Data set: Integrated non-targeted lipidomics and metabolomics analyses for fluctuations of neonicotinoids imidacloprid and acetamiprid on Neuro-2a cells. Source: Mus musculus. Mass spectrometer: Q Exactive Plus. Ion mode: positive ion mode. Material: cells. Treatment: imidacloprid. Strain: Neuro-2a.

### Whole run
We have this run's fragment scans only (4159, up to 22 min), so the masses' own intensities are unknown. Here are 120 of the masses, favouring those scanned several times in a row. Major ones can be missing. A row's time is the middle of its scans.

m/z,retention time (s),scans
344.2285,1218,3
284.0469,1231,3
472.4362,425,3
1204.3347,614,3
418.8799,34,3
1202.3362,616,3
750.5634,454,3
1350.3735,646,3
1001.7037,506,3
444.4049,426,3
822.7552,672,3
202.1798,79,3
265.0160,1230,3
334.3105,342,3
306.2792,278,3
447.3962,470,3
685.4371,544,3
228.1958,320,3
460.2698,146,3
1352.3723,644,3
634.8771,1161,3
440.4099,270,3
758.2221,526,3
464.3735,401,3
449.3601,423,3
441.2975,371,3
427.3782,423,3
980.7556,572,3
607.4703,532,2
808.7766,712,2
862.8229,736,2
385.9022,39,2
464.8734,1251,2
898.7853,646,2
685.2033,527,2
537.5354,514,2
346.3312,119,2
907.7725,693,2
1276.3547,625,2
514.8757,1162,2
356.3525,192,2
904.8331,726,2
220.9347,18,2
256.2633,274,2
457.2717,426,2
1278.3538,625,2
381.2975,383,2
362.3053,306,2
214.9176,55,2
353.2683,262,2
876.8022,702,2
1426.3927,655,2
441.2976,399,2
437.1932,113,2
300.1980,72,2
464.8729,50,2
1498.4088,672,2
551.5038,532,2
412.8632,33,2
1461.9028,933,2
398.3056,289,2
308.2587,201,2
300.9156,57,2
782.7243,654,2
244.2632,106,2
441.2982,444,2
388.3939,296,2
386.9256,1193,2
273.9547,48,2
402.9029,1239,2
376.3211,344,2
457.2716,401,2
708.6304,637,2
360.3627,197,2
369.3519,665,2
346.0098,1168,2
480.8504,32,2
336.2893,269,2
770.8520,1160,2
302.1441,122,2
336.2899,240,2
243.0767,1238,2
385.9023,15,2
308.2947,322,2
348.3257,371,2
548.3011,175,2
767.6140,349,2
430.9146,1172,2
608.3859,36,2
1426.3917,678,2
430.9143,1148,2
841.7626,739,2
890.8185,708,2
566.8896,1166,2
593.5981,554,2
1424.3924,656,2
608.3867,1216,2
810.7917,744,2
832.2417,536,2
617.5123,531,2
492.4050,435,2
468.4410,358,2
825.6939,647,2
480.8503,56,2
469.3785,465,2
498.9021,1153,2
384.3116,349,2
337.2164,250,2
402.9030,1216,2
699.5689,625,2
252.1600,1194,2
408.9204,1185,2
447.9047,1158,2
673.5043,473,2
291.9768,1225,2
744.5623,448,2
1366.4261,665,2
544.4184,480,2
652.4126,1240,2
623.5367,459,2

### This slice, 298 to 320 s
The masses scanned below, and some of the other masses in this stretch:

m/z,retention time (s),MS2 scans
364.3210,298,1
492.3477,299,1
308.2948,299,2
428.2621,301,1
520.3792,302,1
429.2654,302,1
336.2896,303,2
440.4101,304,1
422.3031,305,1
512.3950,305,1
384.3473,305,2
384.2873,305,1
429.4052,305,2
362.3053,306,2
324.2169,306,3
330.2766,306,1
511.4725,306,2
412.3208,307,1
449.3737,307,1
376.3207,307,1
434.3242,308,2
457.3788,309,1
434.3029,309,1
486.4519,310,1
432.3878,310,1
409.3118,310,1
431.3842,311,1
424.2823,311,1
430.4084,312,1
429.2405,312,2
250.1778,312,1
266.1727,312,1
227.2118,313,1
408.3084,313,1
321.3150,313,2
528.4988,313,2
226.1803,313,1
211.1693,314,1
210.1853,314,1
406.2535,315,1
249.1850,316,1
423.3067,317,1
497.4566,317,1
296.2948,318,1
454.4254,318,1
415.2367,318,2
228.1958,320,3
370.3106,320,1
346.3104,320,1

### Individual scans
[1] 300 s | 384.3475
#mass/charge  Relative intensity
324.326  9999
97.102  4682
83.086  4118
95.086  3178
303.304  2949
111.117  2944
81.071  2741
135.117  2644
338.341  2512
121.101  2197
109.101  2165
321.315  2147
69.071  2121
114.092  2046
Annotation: Composition C23H46NO3+; not identified further. Estimated probability 0.99.
Peaks:
  69.071 C5H9+
  81.071 C6H9+
  83.086 C6H11+
  95.086 C7H11+
  97.102 C7H13+
  109.101 C8H13+
  111.117 C8H15+
  114.092 C6H12NO+
  121.101 C9H13+
  135.117 C10H15+
  321.315 C22H41O+ (loss of CH5NO2)
  324.326 C21H42NO+ (loss of C2H4O2)
  338.341 C22H44NO+ (loss of CH2O2)

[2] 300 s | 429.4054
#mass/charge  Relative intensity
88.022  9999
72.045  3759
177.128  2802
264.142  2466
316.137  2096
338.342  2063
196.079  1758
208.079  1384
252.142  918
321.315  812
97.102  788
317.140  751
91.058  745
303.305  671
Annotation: Best ion formula, uncertain: C25H53N2O3+. This scan alone may not settle the call. Some main peaks are unassigned, so the spectrum may be mixed.

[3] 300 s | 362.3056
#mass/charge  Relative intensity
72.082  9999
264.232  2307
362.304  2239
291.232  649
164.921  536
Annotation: Composition C23H40NO2+; not identified further. Estimated probability 0.99. Class: Pyrrolidines.
Peaks:
  72.082 C4H10N+
  264.232 C17H30NO+ (loss of C6H10O)
  291.232 C19H31O2+ (loss of C4H9N)
  362.304 C23H40NO2+ precursor

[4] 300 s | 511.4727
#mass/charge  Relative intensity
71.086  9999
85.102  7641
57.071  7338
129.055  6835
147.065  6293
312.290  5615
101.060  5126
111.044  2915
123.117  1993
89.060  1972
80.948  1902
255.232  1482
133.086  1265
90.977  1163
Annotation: Composition C32H63O4+; not identified further. Estimated probability 0.98. Class: Fatty Acyls.
Peaks:
  57.071 C4H9+
  71.086 C5H11+
  85.102 C6H13+
  101.060 C5H9O2+
  111.044 C6H7O2+
  129.055 C6H9O3+
  147.065 C6H11O4+
  255.232 C16H31O2+

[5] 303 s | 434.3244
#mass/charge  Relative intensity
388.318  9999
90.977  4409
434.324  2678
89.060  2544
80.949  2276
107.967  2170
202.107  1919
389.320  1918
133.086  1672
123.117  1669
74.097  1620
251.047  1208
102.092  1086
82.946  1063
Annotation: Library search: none. Formula: undetermined. By mass alone: 133.086 C6H13O3+, 102.092 C5H12NO+, 89.060 C4H9O2+, 74.097 C4H12N+. Often a marker: 133.086 (polyethylene glycol unit), 89.060 (polyethylene glycol unit); isomers are possible.

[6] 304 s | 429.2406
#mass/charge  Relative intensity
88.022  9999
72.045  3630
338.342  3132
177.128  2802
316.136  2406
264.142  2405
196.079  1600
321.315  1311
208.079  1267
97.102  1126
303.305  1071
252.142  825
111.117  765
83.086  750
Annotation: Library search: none. Formula: undetermined. By mass alone: 111.117 C8H15+, 97.102 C7H13+, 83.086 C6H11+, 72.045 C3H6NO+.

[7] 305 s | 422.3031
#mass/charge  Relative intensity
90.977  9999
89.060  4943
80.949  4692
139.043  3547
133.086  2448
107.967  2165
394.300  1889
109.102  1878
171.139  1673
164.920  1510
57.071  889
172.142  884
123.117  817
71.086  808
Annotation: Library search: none. Formula: undetermined. By mass alone: 171.139 C10H19O2+, 133.086 C6H13O3+, 109.102 C8H13+, 89.060 C4H9O2+, 71.086 C5H11+, 57.071 C4H9+. Often a marker: 133.086 (polyethylene glycol unit), 89.060 (polyethylene glycol unit); isomers are possible.

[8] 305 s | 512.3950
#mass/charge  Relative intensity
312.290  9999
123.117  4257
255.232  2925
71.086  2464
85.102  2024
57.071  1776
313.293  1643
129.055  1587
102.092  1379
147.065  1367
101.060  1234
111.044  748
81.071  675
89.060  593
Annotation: Likely formula C29H53NO6 ([M+H]+, ion C29H54NO6+). Estimated probability 0.72.
Peaks:
  57.071 C4H9+
  71.086 C5H11+
  81.071 C6H9+
  85.102 C6H13+
  101.060 C5H9O2+
  102.092 C5H12NO+
  111.044 C6H7O2+
  129.055 C6H9O3+
  147.065 C6H11O4+
  255.232 C16H31O2+
  312.290 C19H38NO2+
Possible structures for C29H53NO6 [M+H]+ (probability):
  CCCCCCCCCCCCCC(=O)OCCN1C(C)(C)CC(OC(=O)CCC(=O)O)CC1(C)C (in silico), p=17%
  none of these, p=83%

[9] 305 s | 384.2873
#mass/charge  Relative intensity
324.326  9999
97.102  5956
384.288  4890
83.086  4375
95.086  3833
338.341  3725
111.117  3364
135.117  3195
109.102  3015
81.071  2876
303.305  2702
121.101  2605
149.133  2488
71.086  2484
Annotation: Likely formula C23H39NO2 ([M+Na]+, ion C23H39NNaO2+). Another ion of the same compound would help confirm this. Estimated probability 0.73.
Peaks:
  71.086 C5H11+
  81.071 C6H9+
  83.086 C6H11+
  95.086 C7H11+
  97.102 C7H13+
  109.102 C8H13+
  111.117 C8H15+
  121.101 C9H13+
  135.117 C10H15+
  149.133 C11H17+
  303.305 C22H39+ (loss of CNNaO2)
  384.288 C23H39NNaO2+ precursor

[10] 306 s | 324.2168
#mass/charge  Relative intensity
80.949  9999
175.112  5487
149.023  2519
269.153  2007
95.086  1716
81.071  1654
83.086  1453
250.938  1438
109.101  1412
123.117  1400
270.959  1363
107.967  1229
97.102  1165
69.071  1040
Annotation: Likely formula C18H26O4 ([M+NH4]+, ion C18H30NO4+). Estimated probability 0.85.
Peaks:
  69.071 C5H9+
  81.071 C6H9+
  83.086 C6H11+
  95.086 C7H11+
  97.102 C7H13+
  109.101 C8H13+
  149.023 C8H5O3+
  175.112 C12H15O+

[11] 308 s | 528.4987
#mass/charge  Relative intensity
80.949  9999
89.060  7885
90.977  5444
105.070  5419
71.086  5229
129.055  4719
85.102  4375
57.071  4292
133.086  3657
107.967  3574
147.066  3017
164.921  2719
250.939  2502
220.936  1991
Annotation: Best ion formula, uncertain: C32H66NO4+. Another ion of the same compound would help confirm this. Estimated probability 0.90.
Peaks:
  57.071 C4H9+
  71.086 C5H11+
  85.102 C6H13+
  105.070 C8H9+
  129.055 C6H9O3+
  147.066 C6H11O4+

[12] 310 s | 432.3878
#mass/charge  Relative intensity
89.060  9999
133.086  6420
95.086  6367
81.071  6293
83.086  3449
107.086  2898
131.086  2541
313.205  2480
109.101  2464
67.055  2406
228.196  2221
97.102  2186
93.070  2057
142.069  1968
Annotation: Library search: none. Formula: undetermined. By mass alone: 131.086 C10H11+, 109.101 C8H13+, 107.086 C8H11+, 97.102 C7H13+, 95.086 C7H11+, 93.070 C7H9+, 89.060 C4H9O2+, 83.086 C6H11+, 81.071 C6H9+, 67.055 C5H7+. Often a marker: 89.060 (polyethylene glycol unit); isomers are possible.

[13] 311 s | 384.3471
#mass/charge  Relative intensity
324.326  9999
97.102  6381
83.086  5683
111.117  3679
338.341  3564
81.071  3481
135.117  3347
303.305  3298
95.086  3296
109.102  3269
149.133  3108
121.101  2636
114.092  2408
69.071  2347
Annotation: Composition C23H46NO3+; not identified further. Estimated probability 0.99.
Peaks:
  69.071 C5H9+
  81.071 C6H9+
  83.086 C6H11+
  95.086 C7H11+
  97.102 C7H13+
  109.102 C8H13+
  111.117 C8H15+
  114.092 C6H12NO+
  121.101 C9H13+
  135.117 C10H15+
  149.133 C11H17+
  303.305 C22H39+
  324.326 C21H42NO+ (loss of C2H4O2)
  338.341 C22H44NO+ (loss of CH2O2)

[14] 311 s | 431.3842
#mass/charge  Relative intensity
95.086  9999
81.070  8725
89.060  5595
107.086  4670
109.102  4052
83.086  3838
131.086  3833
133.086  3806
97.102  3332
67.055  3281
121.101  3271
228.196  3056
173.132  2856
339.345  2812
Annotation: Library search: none. Formula: undetermined. By mass alone: 133.086 C6H13O3+, 131.086 C10H11+, 121.101 C9H13+, 109.102 C8H13+, 107.086 C8H11+, 97.102 C7H13+, 95.086 C7H11+, 89.060 C4H9O2+, 83.086 C6H11+, 81.070 C6H9+, 67.055 C5H7+. Often a marker: 133.086 (polyethylene glycol unit), 89.060 (polyethylene glycol unit); isomers are possible.

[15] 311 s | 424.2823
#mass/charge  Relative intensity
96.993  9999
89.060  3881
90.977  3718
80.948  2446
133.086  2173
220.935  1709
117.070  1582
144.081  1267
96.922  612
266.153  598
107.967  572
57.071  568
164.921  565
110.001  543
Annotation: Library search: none. Formula: undetermined. By mass alone: 144.081 C10H10N+, 117.070 C9H9+, 89.060 C4H9O2+, 57.071 C4H9+. Often a marker: 89.060 (polyethylene glycol unit); isomers are possible.

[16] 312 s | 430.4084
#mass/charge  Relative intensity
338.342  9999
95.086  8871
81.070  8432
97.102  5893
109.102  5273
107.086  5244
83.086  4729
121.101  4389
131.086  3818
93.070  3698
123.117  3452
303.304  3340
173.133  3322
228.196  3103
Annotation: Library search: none. Formula: undetermined. By mass alone: 173.133 C13H17+, 131.086 C10H11+, 121.101 C9H13+, 109.102 C8H13+, 107.086 C8H11+, 97.102 C7H13+, 95.086 C7H11+, 93.070 C7H9+, 83.086 C6H11+, 81.070 C6H9+.

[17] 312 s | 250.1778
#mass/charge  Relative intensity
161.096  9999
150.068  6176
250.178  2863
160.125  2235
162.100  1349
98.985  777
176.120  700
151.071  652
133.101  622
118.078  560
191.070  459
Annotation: Composition C13H25NNaO2+; not identified further. Another ion of the same compound would help confirm this. Some main peaks are unassigned, so the spectrum may be mixed.

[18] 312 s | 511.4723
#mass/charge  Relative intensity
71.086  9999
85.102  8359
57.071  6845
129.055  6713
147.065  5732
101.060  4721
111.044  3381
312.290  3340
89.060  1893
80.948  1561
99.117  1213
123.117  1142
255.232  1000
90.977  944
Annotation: Composition C32H63O4+; not identified further. Estimated probability 0.98. Class: Fatty Acyls.
Peaks:
  57.071 C4H9+
  71.086 C5H11+
  85.102 C6H13+
  99.117 C7H15+
  101.060 C5H9O2+
  111.044 C6H7O2+
  129.055 C6H9O3+
  147.065 C6H11O4+
  255.232 C16H31O2+

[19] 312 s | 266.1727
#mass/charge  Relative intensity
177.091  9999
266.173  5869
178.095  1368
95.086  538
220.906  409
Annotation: Best ion formula, uncertain: C13H25NNaO3+. Another ion of the same compound would help confirm this. Some main peaks are unassigned, so the spectrum may be mixed.

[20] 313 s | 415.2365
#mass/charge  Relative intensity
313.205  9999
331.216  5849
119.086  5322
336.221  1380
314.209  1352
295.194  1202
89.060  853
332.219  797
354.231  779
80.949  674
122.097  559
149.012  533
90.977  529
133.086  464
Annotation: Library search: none. Formula: undetermined. By mass alone: 122.097 C8H12N+, 119.086 C9H11+, 89.060 C4H9O2+.

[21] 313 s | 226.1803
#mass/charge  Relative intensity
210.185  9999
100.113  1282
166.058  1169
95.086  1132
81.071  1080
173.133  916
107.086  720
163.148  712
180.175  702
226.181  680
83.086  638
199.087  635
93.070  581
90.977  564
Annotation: Best ion formula, uncertain: C13H24NO2+.

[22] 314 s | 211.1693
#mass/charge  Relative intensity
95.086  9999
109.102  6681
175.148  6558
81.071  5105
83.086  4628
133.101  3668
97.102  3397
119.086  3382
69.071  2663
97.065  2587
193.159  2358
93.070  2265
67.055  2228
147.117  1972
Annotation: Probably FA 13:1;O, C13H24O3, as [M+H-H2O]+. Estimated probability 0.74.
Peaks:
  67.055 C5H7+
  69.071 C5H9+
  81.071 C6H9+
  83.086 C6H11+
  93.070 C7H9+
  95.086 C7H11+
  97.065 C6H9O+
  97.102 C7H13+
  109.102 C8H13+
  133.101 C10H13+
  147.117 C11H15+
  175.148 C13H19+ (loss of 2 H2O)
  193.159 C13H21O+ (loss of H2O)

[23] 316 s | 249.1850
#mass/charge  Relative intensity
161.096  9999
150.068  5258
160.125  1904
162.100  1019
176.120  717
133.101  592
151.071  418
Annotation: Composition C16H25O2+; not identified further. Estimated probability 0.96.
Peaks:
  133.101 C10H13+
  150.068 C9H10O2+•
  160.125 C12H16+•
  161.096 C11H13O+ (loss of C5H12O)

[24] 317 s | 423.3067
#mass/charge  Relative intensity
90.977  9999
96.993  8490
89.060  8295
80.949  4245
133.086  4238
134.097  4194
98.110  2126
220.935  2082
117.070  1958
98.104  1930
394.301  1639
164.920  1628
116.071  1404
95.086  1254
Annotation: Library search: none. Formula: undetermined. By mass alone: 134.097 C9H12N+, 133.086 C6H13O3+, 117.070 C9H9+, 116.071 C5H10NO2+, 95.086 C7H11+, 89.060 C4H9O2+. Often a marker: 133.086 (polyethylene glycol unit), 89.060 (polyethylene glycol unit); isomers are possible.

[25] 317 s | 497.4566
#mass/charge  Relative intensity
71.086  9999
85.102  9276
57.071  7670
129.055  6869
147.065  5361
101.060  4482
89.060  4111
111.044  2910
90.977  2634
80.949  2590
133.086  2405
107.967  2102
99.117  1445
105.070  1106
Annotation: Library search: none. Formula: undetermined. By mass alone: 129.055 C6H9O3+, 111.044 C6H7O2+, 105.070 C8H9+, 101.060 C5H9O2+, 99.117 C7H15+, 89.060 C4H9O2+, 85.102 C6H13+, 71.086 C5H11+, 57.071 C4H9+. Often a marker: 89.060 (polyethylene glycol unit); isomers are possible.

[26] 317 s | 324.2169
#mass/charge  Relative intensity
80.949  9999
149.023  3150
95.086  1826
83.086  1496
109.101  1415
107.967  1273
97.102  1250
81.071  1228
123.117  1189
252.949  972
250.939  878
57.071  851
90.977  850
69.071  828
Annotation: Best ion formula, uncertain: C18H30NO4+. Estimated probability 0.60.
Peaks:
  57.071 C4H9+
  69.071 C5H9+
  81.071 C6H9+
  83.086 C6H11+
  95.086 C7H11+
  97.102 C7H13+
  109.101 C8H13+
  149.023 C8H5O3+

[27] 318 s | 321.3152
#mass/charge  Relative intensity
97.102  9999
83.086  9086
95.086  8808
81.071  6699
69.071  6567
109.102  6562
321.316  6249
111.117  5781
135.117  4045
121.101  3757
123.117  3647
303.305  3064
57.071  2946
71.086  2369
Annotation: Composition C22H41O+; not identified further. Estimated probability 1.00.
Peaks:
  57.071 C4H9+
  69.071 C5H9+
  71.086 C5H11+
  81.071 C6H9+
  83.086 C6H11+
  95.086 C7H11+
  97.102 C7H13+
  109.102 C8H13+
  111.117 C8H15+
  121.101 C9H13+
  135.117 C10H15+
  303.305 C22H39+ (loss of H2O)
  321.316 C22H41O+ precursor

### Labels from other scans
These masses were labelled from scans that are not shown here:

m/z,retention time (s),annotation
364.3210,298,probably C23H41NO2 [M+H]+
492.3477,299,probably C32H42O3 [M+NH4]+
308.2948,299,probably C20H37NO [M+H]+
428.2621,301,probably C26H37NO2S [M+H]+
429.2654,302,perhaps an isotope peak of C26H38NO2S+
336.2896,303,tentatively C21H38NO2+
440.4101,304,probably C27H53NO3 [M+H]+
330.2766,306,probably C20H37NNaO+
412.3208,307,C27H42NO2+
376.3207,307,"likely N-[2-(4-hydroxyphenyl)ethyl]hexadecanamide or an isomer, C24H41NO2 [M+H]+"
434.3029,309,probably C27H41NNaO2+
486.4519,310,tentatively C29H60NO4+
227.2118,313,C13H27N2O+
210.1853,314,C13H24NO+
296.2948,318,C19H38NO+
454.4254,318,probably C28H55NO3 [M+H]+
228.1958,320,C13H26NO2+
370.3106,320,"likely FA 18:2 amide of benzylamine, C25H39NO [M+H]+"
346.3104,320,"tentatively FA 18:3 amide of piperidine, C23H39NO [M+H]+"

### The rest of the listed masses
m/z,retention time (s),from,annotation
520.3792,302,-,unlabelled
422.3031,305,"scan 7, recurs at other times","unlabelled (perhaps background, or a peak's tail)"
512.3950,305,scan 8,probably C29H53NO6 [M+H]+
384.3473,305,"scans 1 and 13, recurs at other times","C23H46NO3+ (perhaps background, or a peak's tail)"
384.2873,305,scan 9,probably C23H39NO2 [M+Na]+
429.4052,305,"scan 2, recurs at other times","tentatively C25H53N2O3+ (the spectrum may be mixed) (perhaps background, or a peak's tail)"
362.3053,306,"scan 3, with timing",probably [M+H]+ of the molecule that gives 384.2873 (C23H39NO2)
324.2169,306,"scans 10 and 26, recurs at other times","probably C18H26O4 [M+NH4]+ (perhaps background, or a peak's tail)"
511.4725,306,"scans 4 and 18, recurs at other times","C32H63O4+ (perhaps background, or a peak's tail)"
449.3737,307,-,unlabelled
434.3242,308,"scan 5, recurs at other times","unlabelled (perhaps background, or a peak's tail)"
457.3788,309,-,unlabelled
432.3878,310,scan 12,unlabelled
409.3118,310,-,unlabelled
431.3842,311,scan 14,unlabelled
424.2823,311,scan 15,unlabelled
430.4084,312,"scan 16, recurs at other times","unlabelled (perhaps background, or a peak's tail)"
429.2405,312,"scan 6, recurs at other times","unlabelled (perhaps background, or a peak's tail)"
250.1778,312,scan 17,probably C13H25NNaO2+ (the spectrum may be mixed)
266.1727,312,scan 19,tentatively C13H25NNaO3+ (the spectrum may be mixed)
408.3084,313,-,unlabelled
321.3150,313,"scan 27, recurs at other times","C22H41O+ (perhaps background, or a peak's tail)"
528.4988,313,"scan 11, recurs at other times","tentatively C32H66NO4+ (perhaps background, or a peak's tail)"
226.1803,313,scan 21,tentatively C13H24NO2+
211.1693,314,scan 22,"likely FA 13:1;O, C13H24O3 [M+H-H2O]+"
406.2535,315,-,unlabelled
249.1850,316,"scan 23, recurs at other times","C16H25O2+ (perhaps background, or a peak's tail)"
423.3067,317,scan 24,unlabelled
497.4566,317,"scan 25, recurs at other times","unlabelled (perhaps background, or a peak's tail)"
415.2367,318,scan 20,unlabelled

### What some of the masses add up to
- At 305 s, 2 masses probably come from one molecule, C23H39NO2: 384.2873 [M+Na]+ and 362.3053 [M+H]+.